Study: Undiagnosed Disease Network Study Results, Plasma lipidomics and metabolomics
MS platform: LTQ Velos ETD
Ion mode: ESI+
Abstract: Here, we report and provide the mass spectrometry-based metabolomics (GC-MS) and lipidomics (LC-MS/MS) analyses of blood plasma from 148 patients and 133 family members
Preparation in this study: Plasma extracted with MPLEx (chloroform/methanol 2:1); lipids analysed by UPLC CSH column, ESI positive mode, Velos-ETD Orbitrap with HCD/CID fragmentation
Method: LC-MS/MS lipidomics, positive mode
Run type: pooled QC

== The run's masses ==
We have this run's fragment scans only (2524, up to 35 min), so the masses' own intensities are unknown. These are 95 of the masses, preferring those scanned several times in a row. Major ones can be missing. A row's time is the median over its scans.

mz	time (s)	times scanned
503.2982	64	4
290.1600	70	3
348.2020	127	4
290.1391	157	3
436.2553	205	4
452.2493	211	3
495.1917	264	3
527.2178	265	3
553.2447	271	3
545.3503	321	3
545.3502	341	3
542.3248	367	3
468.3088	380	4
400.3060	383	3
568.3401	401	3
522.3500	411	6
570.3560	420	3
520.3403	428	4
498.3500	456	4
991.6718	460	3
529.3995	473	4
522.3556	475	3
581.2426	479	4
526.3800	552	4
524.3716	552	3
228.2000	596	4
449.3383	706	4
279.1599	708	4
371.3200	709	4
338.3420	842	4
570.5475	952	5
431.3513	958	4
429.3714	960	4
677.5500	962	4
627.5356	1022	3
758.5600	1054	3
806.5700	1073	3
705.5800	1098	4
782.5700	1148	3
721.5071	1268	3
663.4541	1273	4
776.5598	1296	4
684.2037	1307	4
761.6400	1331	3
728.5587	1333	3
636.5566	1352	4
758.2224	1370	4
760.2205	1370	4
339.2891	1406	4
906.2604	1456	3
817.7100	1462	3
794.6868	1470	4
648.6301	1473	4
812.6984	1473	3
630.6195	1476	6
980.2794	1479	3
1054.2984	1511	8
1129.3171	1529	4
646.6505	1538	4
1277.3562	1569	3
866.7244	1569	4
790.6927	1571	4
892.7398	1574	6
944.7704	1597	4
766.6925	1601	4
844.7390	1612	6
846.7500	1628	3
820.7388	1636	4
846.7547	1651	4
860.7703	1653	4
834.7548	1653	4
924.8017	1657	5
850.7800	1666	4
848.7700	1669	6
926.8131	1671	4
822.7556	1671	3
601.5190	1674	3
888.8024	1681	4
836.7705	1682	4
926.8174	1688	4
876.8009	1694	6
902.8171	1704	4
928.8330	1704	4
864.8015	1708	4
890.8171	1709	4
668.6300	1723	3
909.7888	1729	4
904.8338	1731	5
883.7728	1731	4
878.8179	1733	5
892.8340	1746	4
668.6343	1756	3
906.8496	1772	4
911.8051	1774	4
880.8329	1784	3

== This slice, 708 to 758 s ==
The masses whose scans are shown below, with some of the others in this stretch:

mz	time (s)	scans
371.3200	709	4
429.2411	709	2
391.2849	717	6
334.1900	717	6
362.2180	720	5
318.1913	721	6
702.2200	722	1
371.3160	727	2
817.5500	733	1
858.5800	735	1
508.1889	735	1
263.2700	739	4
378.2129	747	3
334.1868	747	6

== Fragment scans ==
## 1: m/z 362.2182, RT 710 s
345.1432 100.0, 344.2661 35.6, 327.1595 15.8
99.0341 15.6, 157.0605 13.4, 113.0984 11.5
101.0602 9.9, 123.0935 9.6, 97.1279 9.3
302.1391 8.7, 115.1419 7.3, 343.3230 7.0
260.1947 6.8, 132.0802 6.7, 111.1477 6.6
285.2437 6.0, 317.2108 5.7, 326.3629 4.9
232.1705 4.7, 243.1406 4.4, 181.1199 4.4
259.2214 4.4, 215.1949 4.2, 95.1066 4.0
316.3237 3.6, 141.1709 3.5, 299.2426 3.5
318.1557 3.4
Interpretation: Composition C17H32NO7+; not identified further. This scan alone may not settle the call.

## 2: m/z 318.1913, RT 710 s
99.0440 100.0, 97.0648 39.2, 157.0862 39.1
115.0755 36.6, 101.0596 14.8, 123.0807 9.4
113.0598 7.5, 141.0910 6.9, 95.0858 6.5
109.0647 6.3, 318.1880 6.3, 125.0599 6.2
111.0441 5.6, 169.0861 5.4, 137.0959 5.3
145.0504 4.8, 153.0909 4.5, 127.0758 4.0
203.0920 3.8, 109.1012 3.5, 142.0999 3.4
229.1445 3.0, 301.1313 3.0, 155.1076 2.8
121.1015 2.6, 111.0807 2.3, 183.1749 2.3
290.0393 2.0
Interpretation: C15H28NO6+; most likely C15H24O6 as [M+NH4]+. No structure assigned.
Peaks: 95.0858 = C7H11+ | 97.0648 = C6H9O+ | 99.0440 = C5H7O2+ | 101.0596 = C5H9O2+ | 109.0647 = C7H9O+ | 111.0441 = C6H7O2+ | 113.0598 = C6H9O2+ | 115.0755 = C6H11O2+ | 123.0807 = C8H11O+ | 125.0599 = C7H9O2+ | 127.0758 = C7H11O2+ | 137.0959 = C9H13O+ | 141.0910 = C8H13O2+ | 145.0504 = C6H9O4+ | 153.0909 = C9H13O2+ | 157.0862 = C8H13O3+ | 169.0861 = C9H13O3+ | 318.1880 = C15H28NO6+ precursor
Structure candidates for C15H24O6 [M+NH4]+, most likely first: CC=COC1C(C2COC(C)(C)O2)OC2OC(C)(C)OC21, p=0.11 | something else, p=0.89

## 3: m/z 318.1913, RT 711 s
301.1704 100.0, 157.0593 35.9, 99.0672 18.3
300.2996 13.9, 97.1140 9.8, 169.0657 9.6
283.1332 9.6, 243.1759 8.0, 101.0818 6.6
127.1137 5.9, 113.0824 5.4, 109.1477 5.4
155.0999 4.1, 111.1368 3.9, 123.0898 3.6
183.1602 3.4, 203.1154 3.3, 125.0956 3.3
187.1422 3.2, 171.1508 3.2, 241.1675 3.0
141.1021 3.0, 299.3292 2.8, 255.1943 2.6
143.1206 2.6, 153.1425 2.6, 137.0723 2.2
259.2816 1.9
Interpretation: Best ion formula, uncertain: C15H28NO6+. This scan alone may not settle the call. Some main peaks are unassigned, so the spectrum may be mixed.

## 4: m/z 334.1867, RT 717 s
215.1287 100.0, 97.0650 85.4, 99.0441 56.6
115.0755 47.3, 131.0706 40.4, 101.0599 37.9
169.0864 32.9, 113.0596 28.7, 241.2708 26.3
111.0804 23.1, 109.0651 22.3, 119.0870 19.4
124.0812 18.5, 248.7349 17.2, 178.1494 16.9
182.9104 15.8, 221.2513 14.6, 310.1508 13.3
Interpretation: Best ion formula, uncertain: C15H28NO7+. The call may need more than this one scan.
Peaks: 97.0650 = C6H9O+ | 99.0441 = C5H7O2+ | 101.0599 = C5H9O2+ | 109.0651 = C7H9O+ | 111.0804 = C7H11O+ | 113.0596 = C6H9O2+ | 115.0755 = C6H11O2+ | 131.0706 = C6H11O3+ | 169.0864 = C9H13O3+ | 215.1287 = C11H19O4+

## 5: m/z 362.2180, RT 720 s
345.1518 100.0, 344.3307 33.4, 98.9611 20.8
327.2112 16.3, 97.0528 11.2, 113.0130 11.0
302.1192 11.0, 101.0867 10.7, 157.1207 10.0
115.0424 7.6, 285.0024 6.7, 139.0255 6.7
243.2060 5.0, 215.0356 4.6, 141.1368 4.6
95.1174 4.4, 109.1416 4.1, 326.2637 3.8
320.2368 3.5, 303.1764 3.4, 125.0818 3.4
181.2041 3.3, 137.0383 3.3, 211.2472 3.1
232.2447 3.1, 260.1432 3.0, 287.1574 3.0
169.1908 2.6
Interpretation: Composition C17H32NO7+; not identified further. This scan alone may not settle the call.

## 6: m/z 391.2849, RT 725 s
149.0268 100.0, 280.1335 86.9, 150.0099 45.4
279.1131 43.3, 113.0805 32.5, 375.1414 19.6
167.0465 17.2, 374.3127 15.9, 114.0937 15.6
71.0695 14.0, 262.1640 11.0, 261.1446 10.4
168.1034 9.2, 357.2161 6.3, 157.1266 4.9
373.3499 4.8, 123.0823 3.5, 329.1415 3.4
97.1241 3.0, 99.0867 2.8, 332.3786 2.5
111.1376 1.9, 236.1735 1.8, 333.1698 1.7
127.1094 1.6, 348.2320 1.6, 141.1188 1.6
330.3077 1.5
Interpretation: Best ion formula, uncertain: C24H39O4+. Some main peaks are unassigned, so the spectrum may be mixed.

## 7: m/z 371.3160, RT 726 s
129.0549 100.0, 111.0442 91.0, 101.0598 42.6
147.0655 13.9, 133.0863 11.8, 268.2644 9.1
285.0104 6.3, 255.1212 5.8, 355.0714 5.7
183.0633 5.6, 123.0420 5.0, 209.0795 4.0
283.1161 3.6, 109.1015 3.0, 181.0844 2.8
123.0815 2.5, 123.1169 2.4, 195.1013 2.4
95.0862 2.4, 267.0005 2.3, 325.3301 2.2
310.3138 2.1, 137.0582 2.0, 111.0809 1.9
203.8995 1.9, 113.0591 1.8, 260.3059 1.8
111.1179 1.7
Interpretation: [M+H]+ of C22H42O4; best candidate, uncertain: Di(2-ethylhexyl) adipate, CCCCC(CC)COC(=O)CCCCC(=O)OCC(CC)CCCC. Class: Fatty Acyls.
Peaks: 101.0598 = C5H9O2+ | 111.0442 = C6H7O2+ | 129.0549 = C6H9O3+ | 147.0655 = C6H11O4+
Structure candidates for C22H42O4 [M+H]+, most likely first: Di(2-ethylhexyl) adipate, CCCCC(CC)COC(=O)CCCCC(=O)OCC(CC)CCCC, p=0.67 | Dioctyl adipate, CCCCCCCCOC(=O)CCCCC(=O)OCCCCCCCC, p=0.11 | something else, p=0.22

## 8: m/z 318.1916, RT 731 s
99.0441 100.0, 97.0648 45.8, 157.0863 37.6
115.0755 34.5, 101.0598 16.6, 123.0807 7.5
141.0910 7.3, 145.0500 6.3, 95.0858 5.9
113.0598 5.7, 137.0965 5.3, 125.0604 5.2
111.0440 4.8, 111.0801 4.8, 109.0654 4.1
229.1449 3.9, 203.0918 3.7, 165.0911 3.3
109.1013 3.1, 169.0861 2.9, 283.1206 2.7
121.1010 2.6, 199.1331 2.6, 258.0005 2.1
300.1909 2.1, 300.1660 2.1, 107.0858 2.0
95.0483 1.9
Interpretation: C15H28NO6+; most likely C15H24O6 as [M+NH4]+. No structure assigned.
Peaks: 95.0858 = C7H11+ | 97.0648 = C6H9O+ | 99.0441 = C5H7O2+ | 101.0598 = C5H9O2+ | 109.0654 = C7H9O+ | 111.0440 = C6H7O2+ | 111.0801 = C7H11O+ | 113.0598 = C6H9O2+ | 115.0755 = C6H11O2+ | 123.0807 = C8H11O+ | 125.0604 = C7H9O2+ | 137.0965 = C9H13O+ | 141.0910 = C8H13O2+ | 145.0500 = C6H9O4+ | 157.0863 = C8H13O3+
Structure candidates for C15H24O6 [M+NH4]+, most likely first: CC=COC1C(C2COC(C)(C)O2)OC2OC(C)(C)OC21, p=0.11 | something else, p=0.89

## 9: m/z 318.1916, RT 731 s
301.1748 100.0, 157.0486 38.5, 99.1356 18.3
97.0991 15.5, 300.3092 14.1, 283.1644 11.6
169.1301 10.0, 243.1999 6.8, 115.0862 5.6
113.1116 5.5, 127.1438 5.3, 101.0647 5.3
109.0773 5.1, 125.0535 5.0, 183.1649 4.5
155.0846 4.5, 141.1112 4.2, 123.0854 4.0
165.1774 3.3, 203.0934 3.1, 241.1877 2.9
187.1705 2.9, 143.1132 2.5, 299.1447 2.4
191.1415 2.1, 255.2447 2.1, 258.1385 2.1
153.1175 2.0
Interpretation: Composition C15H28NO6+; not identified further. This scan alone may not settle the call. Some main peaks are unassigned, so the spectrum may be mixed.

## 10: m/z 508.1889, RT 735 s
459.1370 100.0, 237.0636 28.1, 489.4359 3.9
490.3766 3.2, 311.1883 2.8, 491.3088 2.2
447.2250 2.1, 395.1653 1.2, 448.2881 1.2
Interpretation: Ranked ion formulas (unconfirmed): C28H31NO6P+ 0.08. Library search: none.

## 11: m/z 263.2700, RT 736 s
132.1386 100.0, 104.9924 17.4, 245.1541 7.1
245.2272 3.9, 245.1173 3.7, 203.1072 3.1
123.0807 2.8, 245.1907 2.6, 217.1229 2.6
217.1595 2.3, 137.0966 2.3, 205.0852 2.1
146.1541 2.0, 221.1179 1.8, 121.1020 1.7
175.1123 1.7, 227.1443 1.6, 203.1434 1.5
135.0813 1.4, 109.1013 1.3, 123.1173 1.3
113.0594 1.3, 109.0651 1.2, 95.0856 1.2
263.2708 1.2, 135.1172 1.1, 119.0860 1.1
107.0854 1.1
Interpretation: Best ion formula, uncertain: C14H35N2O2+.
Peaks: 132.1386 = C7H18NO+ | 263.2708 = C14H35N2O2+ precursor

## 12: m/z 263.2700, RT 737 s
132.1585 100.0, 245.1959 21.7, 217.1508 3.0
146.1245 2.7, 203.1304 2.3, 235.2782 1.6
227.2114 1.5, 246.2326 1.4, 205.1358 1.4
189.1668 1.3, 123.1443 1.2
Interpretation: Best ion formula, uncertain: C14H35N2O2+. This scan alone may not settle the call. Some main peaks are unassigned, so the spectrum may be mixed.

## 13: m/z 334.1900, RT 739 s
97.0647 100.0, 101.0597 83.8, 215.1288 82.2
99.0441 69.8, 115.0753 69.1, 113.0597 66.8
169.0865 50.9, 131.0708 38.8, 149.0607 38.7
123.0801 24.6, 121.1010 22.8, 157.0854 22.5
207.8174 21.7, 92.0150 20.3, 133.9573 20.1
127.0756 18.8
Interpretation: By mass alone: 131.0708 C6H11O3+, 121.1010 C9H13+. No confident formula. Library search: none.

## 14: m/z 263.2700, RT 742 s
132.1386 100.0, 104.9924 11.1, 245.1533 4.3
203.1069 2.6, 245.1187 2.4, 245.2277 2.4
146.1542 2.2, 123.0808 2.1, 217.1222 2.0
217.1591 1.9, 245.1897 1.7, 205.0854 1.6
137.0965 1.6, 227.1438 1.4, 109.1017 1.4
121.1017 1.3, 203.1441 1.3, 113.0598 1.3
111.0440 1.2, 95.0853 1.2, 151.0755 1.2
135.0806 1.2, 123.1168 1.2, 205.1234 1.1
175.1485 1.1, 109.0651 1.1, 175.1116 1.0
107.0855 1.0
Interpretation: Best ion formula, uncertain: C14H35N2O2+.
Peaks: 132.1386 = C7H18NO+

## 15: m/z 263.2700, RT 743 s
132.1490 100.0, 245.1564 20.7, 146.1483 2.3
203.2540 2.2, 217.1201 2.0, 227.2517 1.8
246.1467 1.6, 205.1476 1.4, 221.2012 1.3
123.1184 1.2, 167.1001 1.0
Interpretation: Best ion formula, uncertain: C14H35N2O2+. This scan alone may not settle the call. Some main peaks are unassigned, so the spectrum may be mixed.

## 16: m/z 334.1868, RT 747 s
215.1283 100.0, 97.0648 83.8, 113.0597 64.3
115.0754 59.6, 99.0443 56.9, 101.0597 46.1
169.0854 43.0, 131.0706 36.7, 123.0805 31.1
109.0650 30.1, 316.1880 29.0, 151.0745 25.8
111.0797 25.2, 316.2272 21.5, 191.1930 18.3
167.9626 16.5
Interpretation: Best ion formula, uncertain: C15H28NO7+. The call may need more than this one scan.
Peaks: 97.0648 = C6H9O+ | 99.0443 = C5H7O2+ | 101.0597 = C5H9O2+ | 109.0650 = C7H9O+ | 111.0797 = C7H11O+ | 113.0597 = C6H9O2+ | 115.0754 = C6H11O2+ | 123.0805 = C8H11O+ | 131.0706 = C6H11O3+ | 169.0854 = C9H13O3+ | 215.1283 = C11H19O4+

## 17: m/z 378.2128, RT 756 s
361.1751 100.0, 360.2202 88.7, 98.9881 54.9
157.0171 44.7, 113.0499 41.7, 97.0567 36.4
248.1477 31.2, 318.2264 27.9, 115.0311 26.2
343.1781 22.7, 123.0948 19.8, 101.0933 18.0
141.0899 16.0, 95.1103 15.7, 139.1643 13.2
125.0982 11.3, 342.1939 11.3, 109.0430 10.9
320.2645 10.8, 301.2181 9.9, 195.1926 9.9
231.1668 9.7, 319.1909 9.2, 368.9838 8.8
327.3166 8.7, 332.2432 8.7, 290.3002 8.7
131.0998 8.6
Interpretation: Best ion formula, uncertain: C17H32NO8+. This scan alone may not settle the call.

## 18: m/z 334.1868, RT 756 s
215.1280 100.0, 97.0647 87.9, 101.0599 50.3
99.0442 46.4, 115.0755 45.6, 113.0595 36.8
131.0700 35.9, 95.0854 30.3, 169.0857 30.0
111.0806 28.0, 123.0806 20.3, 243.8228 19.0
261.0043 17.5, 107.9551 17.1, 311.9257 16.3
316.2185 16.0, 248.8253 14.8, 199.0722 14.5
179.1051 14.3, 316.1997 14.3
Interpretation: Best ion formula, uncertain: C15H28NO7+. The call may need more than this one scan.
Peaks: 95.0854 = C7H11+ | 97.0647 = C6H9O+ | 99.0442 = C5H7O2+ | 101.0599 = C5H9O2+ | 111.0806 = C7H11O+ | 113.0595 = C6H9O2+ | 115.0755 = C6H11O2+ | 123.0806 = C8H11O+ | 131.0700 = C6H11O3+ | 169.0857 = C9H13O3+ | 215.1280 = C11H19O4+

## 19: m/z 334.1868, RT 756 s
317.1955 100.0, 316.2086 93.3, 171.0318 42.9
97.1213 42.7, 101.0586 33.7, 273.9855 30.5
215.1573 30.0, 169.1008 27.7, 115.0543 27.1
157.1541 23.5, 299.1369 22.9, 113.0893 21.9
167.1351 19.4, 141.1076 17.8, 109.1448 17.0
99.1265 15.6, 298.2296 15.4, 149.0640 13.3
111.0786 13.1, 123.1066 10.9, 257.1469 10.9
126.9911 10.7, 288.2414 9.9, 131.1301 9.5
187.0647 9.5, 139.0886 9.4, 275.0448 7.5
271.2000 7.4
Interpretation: By mass alone: 169.1008 C13H13+, 131.1301 C5H15N4+, 115.0543 C9H7+. No confident formula. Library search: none.

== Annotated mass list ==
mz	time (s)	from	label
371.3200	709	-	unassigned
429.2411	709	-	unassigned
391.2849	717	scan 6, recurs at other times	tentatively C24H39O4+ (the spectrum may be mixed) (perhaps background, or a peak's tail)
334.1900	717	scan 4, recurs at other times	tentatively C15H28NO7+ (perhaps background, or a peak's tail)
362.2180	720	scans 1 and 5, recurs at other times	probably C17H32NO7+ (perhaps background, or a peak's tail)
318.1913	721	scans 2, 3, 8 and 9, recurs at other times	probably C15H24O6 [M+NH4]+ (perhaps background, or a peak's tail)
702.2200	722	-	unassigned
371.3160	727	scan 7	tentatively Di(2-ethylhexyl) adipate, C22H42O4 [M+H]+, usually a lab contaminant
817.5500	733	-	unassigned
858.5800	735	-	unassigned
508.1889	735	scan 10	unassigned
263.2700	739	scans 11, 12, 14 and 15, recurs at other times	tentatively C14H35N2O2+ (perhaps background, or a peak's tail)
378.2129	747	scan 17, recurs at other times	tentatively C17H32NO8+ (perhaps background, or a peak's tail)
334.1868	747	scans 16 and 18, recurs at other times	tentatively C15H28NO7+ (perhaps background, or a peak's tail)